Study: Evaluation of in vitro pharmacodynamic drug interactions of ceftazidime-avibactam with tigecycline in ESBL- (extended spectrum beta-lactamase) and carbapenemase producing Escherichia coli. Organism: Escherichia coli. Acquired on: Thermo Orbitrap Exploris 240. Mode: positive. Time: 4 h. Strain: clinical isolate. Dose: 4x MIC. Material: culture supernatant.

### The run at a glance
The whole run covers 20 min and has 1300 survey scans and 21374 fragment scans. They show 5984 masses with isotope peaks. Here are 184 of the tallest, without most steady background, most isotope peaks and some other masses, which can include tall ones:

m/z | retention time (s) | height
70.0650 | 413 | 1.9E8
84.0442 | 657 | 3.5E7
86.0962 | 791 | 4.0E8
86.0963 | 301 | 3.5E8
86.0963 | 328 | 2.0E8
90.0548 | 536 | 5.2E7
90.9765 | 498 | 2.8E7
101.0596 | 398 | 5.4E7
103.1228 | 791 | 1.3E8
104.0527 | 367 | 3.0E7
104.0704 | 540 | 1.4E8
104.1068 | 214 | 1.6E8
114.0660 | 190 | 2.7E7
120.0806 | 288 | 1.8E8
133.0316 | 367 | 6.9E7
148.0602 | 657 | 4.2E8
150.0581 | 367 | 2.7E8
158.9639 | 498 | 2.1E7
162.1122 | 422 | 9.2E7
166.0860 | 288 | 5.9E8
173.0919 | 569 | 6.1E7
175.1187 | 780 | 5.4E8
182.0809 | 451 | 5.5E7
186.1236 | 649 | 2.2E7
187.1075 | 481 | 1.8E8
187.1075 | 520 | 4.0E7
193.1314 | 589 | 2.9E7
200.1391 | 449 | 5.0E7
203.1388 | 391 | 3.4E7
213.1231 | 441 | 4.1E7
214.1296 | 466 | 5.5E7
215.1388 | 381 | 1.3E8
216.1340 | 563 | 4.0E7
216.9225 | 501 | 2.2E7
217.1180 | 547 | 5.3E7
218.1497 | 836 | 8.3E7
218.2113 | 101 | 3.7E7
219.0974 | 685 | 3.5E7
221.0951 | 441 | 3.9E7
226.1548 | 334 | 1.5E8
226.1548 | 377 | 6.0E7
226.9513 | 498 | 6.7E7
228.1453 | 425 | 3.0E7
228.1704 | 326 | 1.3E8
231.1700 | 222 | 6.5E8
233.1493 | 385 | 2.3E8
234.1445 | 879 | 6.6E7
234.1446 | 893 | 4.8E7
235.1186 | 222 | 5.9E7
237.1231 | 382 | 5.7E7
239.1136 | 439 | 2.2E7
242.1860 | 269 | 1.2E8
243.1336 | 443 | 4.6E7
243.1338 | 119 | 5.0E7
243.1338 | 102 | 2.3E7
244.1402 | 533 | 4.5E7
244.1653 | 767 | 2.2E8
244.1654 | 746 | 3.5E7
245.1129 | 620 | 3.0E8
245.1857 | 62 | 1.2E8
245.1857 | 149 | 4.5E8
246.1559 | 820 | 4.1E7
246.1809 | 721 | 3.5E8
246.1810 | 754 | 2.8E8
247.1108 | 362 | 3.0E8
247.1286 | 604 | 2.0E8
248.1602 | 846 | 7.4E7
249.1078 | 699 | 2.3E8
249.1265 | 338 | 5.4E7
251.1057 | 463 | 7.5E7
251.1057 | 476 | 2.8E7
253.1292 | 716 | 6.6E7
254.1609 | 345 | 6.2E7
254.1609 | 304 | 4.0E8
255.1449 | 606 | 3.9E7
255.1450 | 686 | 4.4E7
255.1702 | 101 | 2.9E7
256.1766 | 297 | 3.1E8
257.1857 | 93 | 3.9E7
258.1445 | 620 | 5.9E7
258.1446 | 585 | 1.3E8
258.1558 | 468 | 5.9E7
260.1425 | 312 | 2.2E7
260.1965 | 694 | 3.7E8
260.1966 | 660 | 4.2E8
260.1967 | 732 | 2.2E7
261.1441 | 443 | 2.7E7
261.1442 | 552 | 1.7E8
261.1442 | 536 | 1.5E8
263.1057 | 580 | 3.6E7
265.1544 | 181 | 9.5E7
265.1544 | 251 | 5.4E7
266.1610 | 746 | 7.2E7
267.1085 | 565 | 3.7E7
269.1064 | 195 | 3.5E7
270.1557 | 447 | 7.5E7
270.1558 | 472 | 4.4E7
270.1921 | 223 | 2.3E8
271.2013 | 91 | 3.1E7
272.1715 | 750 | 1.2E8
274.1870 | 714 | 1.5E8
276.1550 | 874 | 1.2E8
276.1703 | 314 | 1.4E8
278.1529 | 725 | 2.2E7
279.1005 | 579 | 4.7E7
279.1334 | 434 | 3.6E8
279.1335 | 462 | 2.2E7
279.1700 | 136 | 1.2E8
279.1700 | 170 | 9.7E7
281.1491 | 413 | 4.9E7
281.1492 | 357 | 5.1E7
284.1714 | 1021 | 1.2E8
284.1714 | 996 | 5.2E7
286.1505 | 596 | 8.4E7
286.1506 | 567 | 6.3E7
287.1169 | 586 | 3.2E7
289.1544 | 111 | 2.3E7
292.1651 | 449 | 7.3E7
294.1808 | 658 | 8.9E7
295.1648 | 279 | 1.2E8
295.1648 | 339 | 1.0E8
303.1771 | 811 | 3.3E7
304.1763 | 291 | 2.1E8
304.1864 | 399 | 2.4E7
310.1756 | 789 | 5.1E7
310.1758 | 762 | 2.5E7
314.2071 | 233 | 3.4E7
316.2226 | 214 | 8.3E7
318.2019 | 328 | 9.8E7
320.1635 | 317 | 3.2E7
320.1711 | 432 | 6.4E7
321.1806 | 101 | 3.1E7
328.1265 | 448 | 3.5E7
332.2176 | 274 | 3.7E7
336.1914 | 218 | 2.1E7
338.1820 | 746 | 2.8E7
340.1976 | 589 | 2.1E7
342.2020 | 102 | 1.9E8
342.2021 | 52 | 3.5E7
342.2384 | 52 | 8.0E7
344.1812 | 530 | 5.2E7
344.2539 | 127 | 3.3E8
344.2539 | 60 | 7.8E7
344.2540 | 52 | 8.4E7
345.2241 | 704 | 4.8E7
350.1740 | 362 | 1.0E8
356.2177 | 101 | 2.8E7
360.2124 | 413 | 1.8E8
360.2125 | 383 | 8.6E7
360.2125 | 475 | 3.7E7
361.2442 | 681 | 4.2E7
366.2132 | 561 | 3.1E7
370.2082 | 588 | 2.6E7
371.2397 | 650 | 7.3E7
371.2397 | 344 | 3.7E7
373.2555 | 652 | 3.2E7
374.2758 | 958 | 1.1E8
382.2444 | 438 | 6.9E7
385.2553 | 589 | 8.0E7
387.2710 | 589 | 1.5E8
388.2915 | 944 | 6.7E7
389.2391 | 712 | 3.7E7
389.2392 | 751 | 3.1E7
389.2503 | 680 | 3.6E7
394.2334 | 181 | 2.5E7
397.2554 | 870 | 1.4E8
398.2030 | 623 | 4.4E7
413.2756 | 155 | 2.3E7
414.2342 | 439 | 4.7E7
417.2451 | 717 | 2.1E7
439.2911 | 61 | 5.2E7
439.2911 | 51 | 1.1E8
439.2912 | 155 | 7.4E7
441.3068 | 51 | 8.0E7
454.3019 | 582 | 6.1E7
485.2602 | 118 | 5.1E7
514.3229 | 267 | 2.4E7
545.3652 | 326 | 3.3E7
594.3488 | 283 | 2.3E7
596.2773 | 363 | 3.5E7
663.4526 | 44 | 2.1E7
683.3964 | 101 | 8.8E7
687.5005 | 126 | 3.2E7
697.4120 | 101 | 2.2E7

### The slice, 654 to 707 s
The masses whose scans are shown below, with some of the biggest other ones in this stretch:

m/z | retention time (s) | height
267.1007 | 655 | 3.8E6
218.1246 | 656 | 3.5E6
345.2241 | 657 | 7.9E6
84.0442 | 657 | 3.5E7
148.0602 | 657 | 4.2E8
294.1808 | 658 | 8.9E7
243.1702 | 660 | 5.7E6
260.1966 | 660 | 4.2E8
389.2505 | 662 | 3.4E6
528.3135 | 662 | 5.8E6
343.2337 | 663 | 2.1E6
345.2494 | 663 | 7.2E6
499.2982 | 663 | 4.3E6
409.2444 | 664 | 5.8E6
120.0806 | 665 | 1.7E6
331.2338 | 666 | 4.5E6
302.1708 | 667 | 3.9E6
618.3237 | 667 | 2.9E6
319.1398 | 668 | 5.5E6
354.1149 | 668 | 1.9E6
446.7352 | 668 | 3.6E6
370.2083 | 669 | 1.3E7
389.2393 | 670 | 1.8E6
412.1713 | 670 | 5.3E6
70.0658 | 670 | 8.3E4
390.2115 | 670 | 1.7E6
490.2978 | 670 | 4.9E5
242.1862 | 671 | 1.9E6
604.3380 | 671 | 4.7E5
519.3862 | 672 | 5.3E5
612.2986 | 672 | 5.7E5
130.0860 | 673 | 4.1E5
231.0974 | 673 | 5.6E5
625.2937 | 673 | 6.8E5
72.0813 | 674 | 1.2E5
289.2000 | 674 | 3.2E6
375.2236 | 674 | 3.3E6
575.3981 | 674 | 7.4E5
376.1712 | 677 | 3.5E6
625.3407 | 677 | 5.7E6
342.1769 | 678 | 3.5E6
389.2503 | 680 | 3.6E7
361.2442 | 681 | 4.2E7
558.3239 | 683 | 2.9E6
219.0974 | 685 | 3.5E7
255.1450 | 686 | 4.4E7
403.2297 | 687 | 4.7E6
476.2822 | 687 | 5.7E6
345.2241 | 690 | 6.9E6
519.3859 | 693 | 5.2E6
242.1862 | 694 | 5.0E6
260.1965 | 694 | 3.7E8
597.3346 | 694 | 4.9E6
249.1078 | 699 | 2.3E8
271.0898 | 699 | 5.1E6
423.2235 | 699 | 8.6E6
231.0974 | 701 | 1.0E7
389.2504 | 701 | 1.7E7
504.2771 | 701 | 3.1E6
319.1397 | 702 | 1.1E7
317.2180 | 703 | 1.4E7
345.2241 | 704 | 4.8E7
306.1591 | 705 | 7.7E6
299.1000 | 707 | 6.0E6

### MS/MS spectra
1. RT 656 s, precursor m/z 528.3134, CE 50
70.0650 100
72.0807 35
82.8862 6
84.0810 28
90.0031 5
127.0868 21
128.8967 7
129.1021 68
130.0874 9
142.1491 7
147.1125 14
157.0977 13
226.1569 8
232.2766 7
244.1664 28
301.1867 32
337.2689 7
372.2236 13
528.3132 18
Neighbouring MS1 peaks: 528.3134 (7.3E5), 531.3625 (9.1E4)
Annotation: Likely formula C23H41N7O7 ([M+H]+, ion C23H42N7O7+). Estimated probability 0.99. Likely class: Polypeptides.
Peaks: 70.0650: C4H8N+; 72.0807: C4H10N+; 84.0810: C5H10N+; 127.0868: C6H11N2O+; 129.1021: C6H13N2O+; 147.1125: C6H15N2O2+; 157.0977: C7H13N2O2+; 301.1867: C13H25N4O4+; 337.2689: C16H37N2O5+; 372.2236: C16H30N5O5+; 528.3132: C23H42N7O7+ (precursor)

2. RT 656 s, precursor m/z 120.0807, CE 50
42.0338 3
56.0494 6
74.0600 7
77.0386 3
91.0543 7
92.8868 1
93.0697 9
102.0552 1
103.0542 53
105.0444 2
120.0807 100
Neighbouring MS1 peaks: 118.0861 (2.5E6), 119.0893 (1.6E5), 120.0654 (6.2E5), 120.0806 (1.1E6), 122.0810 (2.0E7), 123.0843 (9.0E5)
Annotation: Composition C8H10N+; not identified further. May be an in-source fragment. Estimated probability 1.00.
Peaks: 42.0338: C2H4N+; 56.0494: C3H6N+; 77.0386: C6H5+; 91.0543: C7H7+; 93.0697: C7H9+; 103.0542: C8H7+; 120.0807: C8H10N+ (precursor)

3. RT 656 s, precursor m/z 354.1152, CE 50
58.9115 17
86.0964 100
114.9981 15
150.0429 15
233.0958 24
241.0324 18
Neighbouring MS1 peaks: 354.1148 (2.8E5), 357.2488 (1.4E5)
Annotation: Likely formula C12H23N3O5S2 ([M+H]+, ion C12H24N3O5S2+). Estimated probability 0.96. Likely class: Carboxylic acids and derivatives.
Peaks: 86.0964: C5H12N+; 150.0429: C7H6N2O2+•; 233.0958: C9H17N2O3S+
Chance of each structure for C12H23N3O5S2 [M+H]+: CC(C)CC(N)C(=O)NC(CSSCC(N)C(=O)O)C(=O)O (in silico) 0.06; CCC(C)C(N)C(=O)NC(CSSCC(N)C(=O)O)C(=O)O (in silico) 0.05; not listed 0.89

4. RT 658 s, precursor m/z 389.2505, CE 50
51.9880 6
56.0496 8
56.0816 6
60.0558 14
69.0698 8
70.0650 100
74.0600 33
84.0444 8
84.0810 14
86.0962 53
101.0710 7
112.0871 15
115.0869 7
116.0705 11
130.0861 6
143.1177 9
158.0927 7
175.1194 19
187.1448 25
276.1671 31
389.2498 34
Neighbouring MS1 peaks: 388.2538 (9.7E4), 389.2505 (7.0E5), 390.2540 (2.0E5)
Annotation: Likely formula C16H32N6O5 ([M+H]+, ion C16H33N6O5+). Estimated probability 0.97. Likely class: Polypeptides.
Peaks: 56.0496: C3H6N+; 69.0698: C5H9+; 70.0650: C4H8N+; 74.0600: C3H8NO+; 84.0444: C4H6NO+; 84.0810: C5H10N+; 86.0962: C5H12N+; 101.0710: C4H9N2O+; 112.0871: C5H10N3+; 115.0869: C5H11N2O+; 116.0705: C5H10NO2+; 130.0861: C6H12NO2+; 143.1177: C7H15N2O+; 158.0927: C6H12N3O2+; 175.1194: C6H15N4O2+; 187.1448: C9H19N2O2+; 276.1671: C10H22N5O4+; 389.2498: C16H33N6O5+ (precursor)

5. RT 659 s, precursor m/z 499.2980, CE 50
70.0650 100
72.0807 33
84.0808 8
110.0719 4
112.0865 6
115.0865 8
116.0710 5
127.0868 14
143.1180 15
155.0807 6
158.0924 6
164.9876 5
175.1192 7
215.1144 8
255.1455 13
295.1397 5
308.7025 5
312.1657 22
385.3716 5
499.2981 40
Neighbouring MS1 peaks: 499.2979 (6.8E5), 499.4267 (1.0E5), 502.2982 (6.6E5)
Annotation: Likely formula C21H38N8O6 ([M+H]+, ion C21H39N8O6+). Estimated probability 0.97. Likely class: Polypeptides.
Peaks: 70.0650: C4H8N+; 72.0807: C4H10N+; 84.0808: C5H10N+; 110.0719: C5H8N3+; 112.0865: C5H10N3+; 115.0865: C5H11N2O+; 116.0710: C5H10NO2+; 127.0868: C6H11N2O+; 143.1180: C7H15N2O+; 155.0807: C7H11N2O2+; 158.0924: C6H12N3O2+; 175.1192: C6H15N4O2+; 215.1144: C8H15N4O3+; 255.1455: C11H19N4O3+; 295.1397: C13H19N4O4+; 312.1657: C13H22N5O4+; 499.2981: C21H39N8O6+ (precursor)

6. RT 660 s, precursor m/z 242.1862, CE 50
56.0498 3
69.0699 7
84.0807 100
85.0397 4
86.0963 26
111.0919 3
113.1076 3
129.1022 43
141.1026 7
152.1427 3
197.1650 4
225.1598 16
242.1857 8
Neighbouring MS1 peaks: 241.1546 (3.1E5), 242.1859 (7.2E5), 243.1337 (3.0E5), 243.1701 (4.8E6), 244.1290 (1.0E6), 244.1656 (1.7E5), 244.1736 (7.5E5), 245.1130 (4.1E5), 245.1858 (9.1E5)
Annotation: Likely formula C12H23N3O2 ([M+H]+, ion C12H24N3O2+). Estimated probability 0.77.
Peaks: 69.0699: C5H9+; 84.0807: C5H10N+; 86.0963: C5H12N+; 129.1022: C6H13N2O+; 141.1026: C7H13N2O+; 225.1598: C12H21N2O2+; 242.1857: C12H24N3O2+ (precursor)
Chance of each structure for C12H23N3O2 [M+H]+: 3-(4-aminobutyl)-6-(2-methylpropyl)piperazine-2,5-dione, CC(C)CC1NC(=O)C(CCCCN)NC1=O 0.24; 3-(4-aminobutyl)-6-[(2S)-butan-2-yl]piperazine-2,5-dione, CCC(C)C1NC(=O)C(CCCCN)NC1=O (in silico) 0.04; not listed 0.72

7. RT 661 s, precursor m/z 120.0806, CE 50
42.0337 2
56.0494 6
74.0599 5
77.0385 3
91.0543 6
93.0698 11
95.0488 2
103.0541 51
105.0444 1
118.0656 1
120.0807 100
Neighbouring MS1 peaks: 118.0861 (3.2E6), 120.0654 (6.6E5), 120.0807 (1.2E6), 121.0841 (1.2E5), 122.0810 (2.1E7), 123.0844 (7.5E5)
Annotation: Composition C8H10N+; not identified further. May be an in-source fragment. Estimated probability 1.00.
Peaks: 56.0494: C3H6N+; 77.0385: C6H5+; 91.0543: C7H7+; 93.0698: C7H9+; 103.0541: C8H7+; 120.0807: C8H10N+ (precursor)

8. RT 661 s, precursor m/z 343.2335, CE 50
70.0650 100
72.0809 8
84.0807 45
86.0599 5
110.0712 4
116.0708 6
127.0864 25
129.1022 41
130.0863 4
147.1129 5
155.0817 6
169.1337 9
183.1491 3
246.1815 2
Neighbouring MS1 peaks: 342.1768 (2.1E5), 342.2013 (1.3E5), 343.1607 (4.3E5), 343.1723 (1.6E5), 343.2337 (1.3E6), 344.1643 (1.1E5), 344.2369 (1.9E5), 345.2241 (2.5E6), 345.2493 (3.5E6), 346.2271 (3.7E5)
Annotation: Likely formula C16H30N4O4 ([M+H]+, ion C16H31N4O4+). Estimated probability 0.96. Likely class: Carboxylic acids and derivatives.
Peaks: 70.0650: C4H8N+; 72.0809: C4H10N+; 84.0807: C5H10N+; 86.0599: C4H8NO+; 110.0712: C5H8N3+; 116.0708: C5H10NO2+; 127.0864: C6H11N2O+; 129.1022: C6H13N2O+; 147.1129: C6H15N2O2+; 155.0817: C7H11N2O2+; 169.1337: C9H17N2O+
Chance of each structure for C16H30N4O4 [M+H]+: Lys-Val-Pro, CC(C)C(NC(=O)C(N)CCCCN)C(=O)N1CCCC1C(=O)O 0.38; Val-Lys-Pro, CC(C)C(N)C(=O)NC(CCCCN)C(=O)N1CCCC1C(=O)O 0.03; not listed 0.59

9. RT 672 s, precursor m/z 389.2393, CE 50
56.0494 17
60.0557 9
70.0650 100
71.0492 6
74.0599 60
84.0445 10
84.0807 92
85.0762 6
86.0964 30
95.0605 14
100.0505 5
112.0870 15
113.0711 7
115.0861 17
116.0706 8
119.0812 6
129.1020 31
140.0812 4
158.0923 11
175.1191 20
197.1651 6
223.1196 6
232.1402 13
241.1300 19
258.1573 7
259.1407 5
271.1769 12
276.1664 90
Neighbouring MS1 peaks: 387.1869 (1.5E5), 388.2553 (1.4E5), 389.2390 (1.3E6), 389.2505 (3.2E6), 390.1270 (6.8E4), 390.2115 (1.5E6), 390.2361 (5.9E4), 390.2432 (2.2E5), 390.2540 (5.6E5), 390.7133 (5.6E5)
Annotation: Likely formula C17H32N4O6 ([M+H]+, ion C17H33N4O6+). Estimated probability 0.93. Likely class: Polypeptides. This scan alone may not settle the call. The spectrum may be mixed.
Peaks: 56.0494: C3H6N+; 70.0650: C4H8N+; 71.0492: C4H7O+; 74.0599: C3H8NO+; 84.0445: C4H6NO+; 84.0807: C5H10N+; 85.0762: C4H9N2+; 86.0964: C5H12N+; 95.0605: C5H7N2+; 100.0505: C3H6N3O+; 112.0870: C5H10N3+; 113.0711: C5H9N2O+; 115.0861: C5H11N2O+; 116.0706: C5H10NO2+; 119.0812: C4H11N2O2+; 129.1020: C6H13N2O+; 140.0812: C6H10N3O+; 158.0923: C6H12N3O2+; 175.1191: C6H15N4O2+; 197.1651: C11H21N2O+; 241.1300: C10H17N4O3+; 259.1407: C10H19N4O4+; 271.1769: C12H23N4O3+
Chance of each structure for C17H32N4O6 [M+H]+: Lys-Ile-Glu, CCC(C)C(NC(=O)C(N)CCCCN)C(=O)NC(CCC(=O)O)C(=O)O 0.27; Lys-Leu-Glu, CC(C)CC(NC(=O)C(N)CCCCN)C(=O)NC(CCC(=O)O)C(=O)O 0.10; not listed 0.63

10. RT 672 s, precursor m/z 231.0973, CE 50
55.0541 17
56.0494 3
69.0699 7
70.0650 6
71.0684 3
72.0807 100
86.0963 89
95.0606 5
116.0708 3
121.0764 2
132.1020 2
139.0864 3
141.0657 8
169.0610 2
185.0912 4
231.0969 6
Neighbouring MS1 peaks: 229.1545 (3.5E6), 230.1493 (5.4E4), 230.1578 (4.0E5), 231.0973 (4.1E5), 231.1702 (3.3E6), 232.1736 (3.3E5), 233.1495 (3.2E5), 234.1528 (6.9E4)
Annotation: Ion formula probably C9H15N2O5+. Estimated probability 0.85. The spectrum may be mixed.
Peaks: 55.0541: C4H7+; 69.0699: C5H9+; 70.0650: C4H8N+; 72.0807: C4H10N+; 86.0963: C5H12N+; 95.0606: C5H7N2+; 141.0657: C6H9N2O2+; 185.0912: C8H13N2O3+; 231.0969: C9H15N2O5+ (precursor)

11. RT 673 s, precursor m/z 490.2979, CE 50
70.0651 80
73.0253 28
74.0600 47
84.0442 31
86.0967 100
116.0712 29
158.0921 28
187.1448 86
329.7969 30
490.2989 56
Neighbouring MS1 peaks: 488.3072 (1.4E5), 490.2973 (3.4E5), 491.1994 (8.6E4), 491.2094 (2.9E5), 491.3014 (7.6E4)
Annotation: Ion formula probably C20H40N7O7+. This ion alone may not settle the call. Estimated probability 0.69.
Peaks: 70.0651: C4H8N+; 74.0600: C3H8NO+; 84.0442: C4H6NO+; 86.0967: C5H12N+; 116.0712: C5H10NO2+; 158.0921: C6H12N3O2+; 187.1448: C9H19N2O2+; 490.2989: C20H40N7O7+ (precursor)

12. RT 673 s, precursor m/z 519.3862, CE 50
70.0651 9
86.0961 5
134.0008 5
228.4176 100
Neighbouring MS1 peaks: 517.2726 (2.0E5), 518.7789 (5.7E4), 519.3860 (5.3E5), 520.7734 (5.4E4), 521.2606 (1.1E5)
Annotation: Composition C24H51N6O6+; not identified further. This ion alone may not settle the call. Some main peaks are unassigned, so the spectrum may be mixed.

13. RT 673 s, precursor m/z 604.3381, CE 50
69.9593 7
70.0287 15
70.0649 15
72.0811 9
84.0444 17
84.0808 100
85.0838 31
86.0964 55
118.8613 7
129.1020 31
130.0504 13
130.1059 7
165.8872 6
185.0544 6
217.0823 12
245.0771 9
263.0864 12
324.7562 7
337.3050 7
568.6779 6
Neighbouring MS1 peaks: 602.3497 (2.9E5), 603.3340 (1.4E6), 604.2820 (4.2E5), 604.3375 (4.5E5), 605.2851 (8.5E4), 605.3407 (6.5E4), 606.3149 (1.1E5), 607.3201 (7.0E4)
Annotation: Likely formula C26H46N6O10 ([M+H]+, ion C26H47N6O10+). The selected precursor is its M+1 isotope peak. Estimated probability 0.92.

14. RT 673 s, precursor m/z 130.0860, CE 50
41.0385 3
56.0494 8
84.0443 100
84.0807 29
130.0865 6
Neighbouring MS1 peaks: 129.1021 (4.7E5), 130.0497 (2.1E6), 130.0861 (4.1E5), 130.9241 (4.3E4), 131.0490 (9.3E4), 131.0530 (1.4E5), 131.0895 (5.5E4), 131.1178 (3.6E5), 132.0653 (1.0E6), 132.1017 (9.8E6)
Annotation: Likely formula C6H11NO2 ([M+H]+, ion C6H12NO2+). Estimated probability 0.80. The spectrum may be mixed.
Peaks: 56.0494: C3H6N+; 84.0443: C4H6NO+; 84.0807: C5H10N+; 130.0865: C6H12NO2+ (precursor)

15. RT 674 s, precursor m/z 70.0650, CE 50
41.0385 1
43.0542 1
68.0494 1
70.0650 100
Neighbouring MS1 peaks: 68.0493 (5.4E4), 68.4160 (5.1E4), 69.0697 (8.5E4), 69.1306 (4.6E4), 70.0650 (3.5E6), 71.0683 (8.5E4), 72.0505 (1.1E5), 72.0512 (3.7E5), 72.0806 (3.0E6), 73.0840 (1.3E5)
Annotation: Comes out with scan 11, whose fragments include this mass, so it may be a piece broken off in the ion source. Going by this scan only: Composition C4H8N+; not identified further. May be an in-source fragment. Estimated probability 0.99.
Peaks: 41.0385: C3H5+; 43.0542: C3H7+; 70.0650: C4H8N+ (precursor)

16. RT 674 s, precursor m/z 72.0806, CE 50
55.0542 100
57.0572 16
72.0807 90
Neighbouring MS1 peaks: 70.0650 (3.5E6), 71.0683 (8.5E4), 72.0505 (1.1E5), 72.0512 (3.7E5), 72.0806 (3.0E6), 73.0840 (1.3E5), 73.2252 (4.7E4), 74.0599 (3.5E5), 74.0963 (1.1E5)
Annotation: Composition C4H10N+; not identified further. Estimated probability 1.00.
Peaks: 55.0542: C4H7+; 72.0807: C4H10N+ (precursor)

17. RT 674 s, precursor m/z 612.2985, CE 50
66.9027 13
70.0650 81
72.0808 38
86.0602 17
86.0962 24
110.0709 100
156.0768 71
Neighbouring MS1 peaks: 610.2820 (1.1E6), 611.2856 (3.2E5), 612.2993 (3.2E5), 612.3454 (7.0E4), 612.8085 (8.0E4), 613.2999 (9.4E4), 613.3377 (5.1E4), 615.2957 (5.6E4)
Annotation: Small ions: 156.0768 C6H10N3O2+, 110.0709 C5H8N3+, 86.0962 C5H12N+, 86.0602 C4H8NO+, 72.0808 C4H10N+, 70.0650 C4H8N+. Possible markers: 110.0709 (histidine immonium), 86.0962 (leucine or isoleucine immonium), 70.0650 (proline immonium). Formula candidates: C26H42N7O10+ 0.12.

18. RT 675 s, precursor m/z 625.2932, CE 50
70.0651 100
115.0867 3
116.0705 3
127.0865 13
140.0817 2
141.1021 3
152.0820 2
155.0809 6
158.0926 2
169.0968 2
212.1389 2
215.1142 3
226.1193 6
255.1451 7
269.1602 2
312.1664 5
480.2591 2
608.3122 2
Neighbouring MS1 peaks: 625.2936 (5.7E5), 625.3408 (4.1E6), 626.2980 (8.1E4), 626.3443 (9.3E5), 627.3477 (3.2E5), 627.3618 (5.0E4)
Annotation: Ion formula probably C26H41N8O10+. This ion alone may not settle the call. Estimated probability 0.72. The spectrum may be mixed.
Peaks: 70.0651: C4H8N+; 127.0865: C6H11N2O+; 155.0809: C7H11N2O2+; 226.1193: C10H16N3O3+; 255.1451: C11H19N4O3+; 312.1664: C13H22N5O4+

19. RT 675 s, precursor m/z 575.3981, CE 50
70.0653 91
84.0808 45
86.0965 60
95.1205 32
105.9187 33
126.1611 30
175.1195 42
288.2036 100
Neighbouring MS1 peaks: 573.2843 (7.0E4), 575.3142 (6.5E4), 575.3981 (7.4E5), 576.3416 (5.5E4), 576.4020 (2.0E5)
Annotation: Ion formula probably C24H51N10O6+. Estimated probability 0.54.
Peaks: 70.0653: C4H8N+; 84.0808: C5H10N+; 86.0965: C5H12N+; 175.1195: C6H15N4O2+; 288.2036: C12H26N5O3+

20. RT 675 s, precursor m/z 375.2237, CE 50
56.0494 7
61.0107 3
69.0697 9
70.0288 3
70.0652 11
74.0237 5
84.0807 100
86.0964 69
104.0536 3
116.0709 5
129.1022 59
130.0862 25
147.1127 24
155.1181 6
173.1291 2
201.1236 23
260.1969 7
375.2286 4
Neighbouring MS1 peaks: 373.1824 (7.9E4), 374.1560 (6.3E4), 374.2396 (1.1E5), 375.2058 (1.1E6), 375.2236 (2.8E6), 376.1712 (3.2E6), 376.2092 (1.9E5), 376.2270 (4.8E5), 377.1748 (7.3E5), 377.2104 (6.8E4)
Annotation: Likely formula C16H30N4O6 ([M+H]+, ion C16H31N4O6+). Estimated probability 0.98.
Peaks: 56.0494: C3H6N+; 69.0697: C5H9+; 70.0652: C4H8N+; 74.0237: C2H4NO2+; 84.0807: C5H10N+; 86.0964: C5H12N+; 116.0709: C5H10NO2+; 129.1022: C6H13N2O+; 130.0862: C6H12NO2+; 147.1127: C6H15N2O2+; 155.1181: C8H15N2O+; 201.1236: C9H17N2O3+; 260.1969: C12H26N3O3+
Chance of each structure for C16H30N4O6 [M+H]+: aspartylleucyllysine, CC(C)CC(NC(=O)C(N)CC(=O)O)C(=O)NC(CCCCN)C(=O)O 0.10; aspartylisoleucyllysine, CCC(C)C(NC(=O)C(N)CC(=O)O)C(=O)NC(CCCCN)C(=O)O 0.09; not listed 0.81

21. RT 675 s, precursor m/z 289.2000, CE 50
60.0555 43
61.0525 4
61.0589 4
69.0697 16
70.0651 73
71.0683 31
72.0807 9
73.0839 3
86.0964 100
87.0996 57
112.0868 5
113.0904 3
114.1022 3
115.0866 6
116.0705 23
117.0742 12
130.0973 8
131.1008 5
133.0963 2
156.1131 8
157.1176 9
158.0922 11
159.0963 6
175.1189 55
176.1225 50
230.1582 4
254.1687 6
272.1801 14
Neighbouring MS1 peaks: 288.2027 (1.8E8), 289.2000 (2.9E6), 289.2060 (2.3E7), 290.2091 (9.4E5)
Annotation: Small ions: 156.1131 C7H14N3O+, 130.0973 C5H12N3O+, 115.0866 C5H11N2O+, 112.0868 C5H10N3+, 86.0964 C5H12N+, 72.0807 C4H10N+, 70.0651 C4H8N+, 69.0697 C5H9+. Possible markers: 86.0964 (leucine or isoleucine immonium), 70.0651 (proline immonium). The spectrum may be mixed.

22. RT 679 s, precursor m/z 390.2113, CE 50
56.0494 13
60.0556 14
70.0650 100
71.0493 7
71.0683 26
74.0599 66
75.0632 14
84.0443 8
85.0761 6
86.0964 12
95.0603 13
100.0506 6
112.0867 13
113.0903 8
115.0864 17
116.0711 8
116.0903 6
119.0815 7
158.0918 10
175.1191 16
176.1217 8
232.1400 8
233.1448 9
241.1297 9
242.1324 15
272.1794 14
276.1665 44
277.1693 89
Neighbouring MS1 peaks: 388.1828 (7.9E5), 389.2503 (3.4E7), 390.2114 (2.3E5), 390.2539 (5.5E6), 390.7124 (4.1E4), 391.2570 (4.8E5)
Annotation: Small ions: 158.0918 C6H12N3O2+, 119.0815 C4H11N2O2+, 115.0864 C5H11N2O+, 112.0867 C5H10N3+, 100.0506 C3H6N3O+, 95.0603 C5H7N2+, 86.0964 C5H12N+, 85.0761 C4H9N2+, 84.0443 C4H6NO+, 74.0599 C3H8NO+, 71.0493 C4H7O+, 70.0650 C4H8N+, 56.0494 C3H6N+. Possible markers: 70.0650 (proline immonium). The spectrum may be mixed.

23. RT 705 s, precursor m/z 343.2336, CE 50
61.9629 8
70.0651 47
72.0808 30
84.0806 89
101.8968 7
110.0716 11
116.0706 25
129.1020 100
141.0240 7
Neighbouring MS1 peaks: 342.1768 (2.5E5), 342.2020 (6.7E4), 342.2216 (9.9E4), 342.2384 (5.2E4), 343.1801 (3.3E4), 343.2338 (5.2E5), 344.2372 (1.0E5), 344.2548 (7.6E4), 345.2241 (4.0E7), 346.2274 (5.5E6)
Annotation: [M+H]+ of C16H30N4O4; a weak lead is Lys-Val-Pro, CC(C)C(NC(=O)C(N)CCCCN)C(=O)N1CCCC1C(=O)O or something close to it. Estimated probability 0.50. Likely class: Carboxylic acids and derivatives.
Peaks: 70.0651: C4H8N+; 72.0808: C4H10N+; 84.0806: C5H10N+; 110.0716: C5H8N3+; 116.0706: C5H10NO2+; 129.1020: C6H13N2O+
Chance of each structure for C16H30N4O4 [M+H]+: Lys-Val-Pro, CC(C)C(NC(=O)C(N)CCCCN)C(=O)N1CCCC1C(=O)O 0.38; Val-Lys-Pro, CC(C)C(N)C(=O)NC(CCCCN)C(=O)N1CCCC1C(=O)O 0.03; not listed 0.59

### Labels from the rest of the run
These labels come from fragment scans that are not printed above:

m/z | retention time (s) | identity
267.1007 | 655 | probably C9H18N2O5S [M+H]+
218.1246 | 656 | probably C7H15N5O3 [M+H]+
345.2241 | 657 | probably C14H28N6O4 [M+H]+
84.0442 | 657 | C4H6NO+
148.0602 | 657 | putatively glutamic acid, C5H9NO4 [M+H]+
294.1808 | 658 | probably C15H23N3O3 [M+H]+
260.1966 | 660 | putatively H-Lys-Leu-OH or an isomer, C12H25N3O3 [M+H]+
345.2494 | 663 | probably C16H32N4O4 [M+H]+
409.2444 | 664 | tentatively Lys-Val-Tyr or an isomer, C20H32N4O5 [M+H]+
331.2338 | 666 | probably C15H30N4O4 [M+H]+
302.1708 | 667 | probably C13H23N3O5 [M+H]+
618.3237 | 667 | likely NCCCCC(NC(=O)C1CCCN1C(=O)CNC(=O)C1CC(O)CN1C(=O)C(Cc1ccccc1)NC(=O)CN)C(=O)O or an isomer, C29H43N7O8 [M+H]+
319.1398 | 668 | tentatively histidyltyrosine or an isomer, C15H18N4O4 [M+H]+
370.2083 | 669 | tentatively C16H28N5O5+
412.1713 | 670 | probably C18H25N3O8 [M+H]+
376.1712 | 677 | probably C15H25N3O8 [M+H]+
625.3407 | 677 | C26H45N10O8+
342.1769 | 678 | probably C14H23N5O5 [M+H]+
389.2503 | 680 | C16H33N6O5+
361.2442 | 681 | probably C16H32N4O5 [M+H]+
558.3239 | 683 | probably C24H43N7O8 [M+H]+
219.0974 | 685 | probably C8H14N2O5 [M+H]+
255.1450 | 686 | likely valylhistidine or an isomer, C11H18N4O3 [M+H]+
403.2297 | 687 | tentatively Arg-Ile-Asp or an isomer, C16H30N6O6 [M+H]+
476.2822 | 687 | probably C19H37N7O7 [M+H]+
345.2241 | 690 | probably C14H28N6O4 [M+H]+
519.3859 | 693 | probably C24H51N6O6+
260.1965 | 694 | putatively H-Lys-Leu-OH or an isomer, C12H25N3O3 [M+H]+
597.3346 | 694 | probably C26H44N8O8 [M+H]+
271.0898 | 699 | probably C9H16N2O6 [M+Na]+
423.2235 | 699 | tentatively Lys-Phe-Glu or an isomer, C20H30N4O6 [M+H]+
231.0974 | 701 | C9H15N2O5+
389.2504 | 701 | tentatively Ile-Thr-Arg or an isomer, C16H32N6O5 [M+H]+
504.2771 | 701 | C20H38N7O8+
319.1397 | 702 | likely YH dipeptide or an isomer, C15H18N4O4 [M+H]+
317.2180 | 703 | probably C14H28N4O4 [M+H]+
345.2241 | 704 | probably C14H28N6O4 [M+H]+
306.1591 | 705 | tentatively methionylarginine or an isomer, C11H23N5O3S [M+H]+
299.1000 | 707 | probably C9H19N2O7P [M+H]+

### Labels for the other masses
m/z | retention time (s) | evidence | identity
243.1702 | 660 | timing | probably [M+H-NH3]+ of the molecule that gives 260.1966 (putatively H-Lys-Leu-OH or an isomer)
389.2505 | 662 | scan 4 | probably C16H32N6O5 [M+H]+
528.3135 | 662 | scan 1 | probably C23H41N7O7 [M+H]+
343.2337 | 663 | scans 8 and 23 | tentatively Lys-Val-Pro or an isomer, C16H30N4O4 [M+H]+
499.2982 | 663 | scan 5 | probably C21H38N8O6 [M+H]+
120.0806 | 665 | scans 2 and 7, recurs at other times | C8H10N+ (perhaps background, or a peak's tail)
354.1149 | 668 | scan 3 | probably C12H23N3O5S2 [M+H]+
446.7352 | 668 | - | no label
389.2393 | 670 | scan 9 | probably C17H32N4O6 [M+H]+ (the spectrum may be mixed)
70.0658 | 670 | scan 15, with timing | C4H8N+, probably an in-source fragment of the molecule that gives 490.2978 (tentatively C20H40N7O7+)
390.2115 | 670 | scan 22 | no label
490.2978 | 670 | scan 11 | tentatively C20H40N7O7+
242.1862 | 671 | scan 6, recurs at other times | probably C12H23N3O2 [M+H]+ (perhaps background, or a peak's tail)
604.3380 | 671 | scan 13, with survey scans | probably an isotope peak of 603.3340
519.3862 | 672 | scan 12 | probably C24H51N6O6+ (the spectrum may be mixed)
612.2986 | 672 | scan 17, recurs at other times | no label (perhaps background, or a peak's tail)
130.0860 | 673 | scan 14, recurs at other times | probably C6H11NO2 [M+H]+ (the spectrum may be mixed) (perhaps background, or a peak's tail)
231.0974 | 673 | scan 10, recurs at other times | tentatively C9H15N2O5+ (the spectrum may be mixed) (perhaps background, or a peak's tail)
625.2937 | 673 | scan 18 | tentatively C26H41N8O10+ (the spectrum may be mixed)
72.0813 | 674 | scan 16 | C4H10N+
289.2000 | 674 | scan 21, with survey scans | probably an isotope peak of 288.2027
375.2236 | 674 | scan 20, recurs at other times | probably C16H30N4O6 [M+H]+ (perhaps background, or a peak's tail)
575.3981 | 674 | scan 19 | tentatively C24H51N10O6+
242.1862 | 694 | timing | probably [M+H-H2O]+ of the molecule that gives 260.1965 (putatively H-Lys-Leu-OH or an isomer)
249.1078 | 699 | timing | probably [M+H]+ of the molecule that gives 271.0898 (C9H16N2O6)

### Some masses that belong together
- At 660 s, 2 masses probably come from one molecule, putatively H-Lys-Leu-OH or an isomer (C12H25N3O3): 260.1966 [M+H]+ and 243.1702 [M+H-NH3]+.
- At 694 s, 2 masses probably come from one molecule, putatively H-Lys-Leu-OH or an isomer (C12H25N3O3): 260.1965 [M+H]+ and 242.1862 [M+H-H2O]+.
- At 699 s, 2 masses probably come from one molecule, C9H16N2O6: 271.0898 [M+Na]+ and 249.1078 [M+H]+.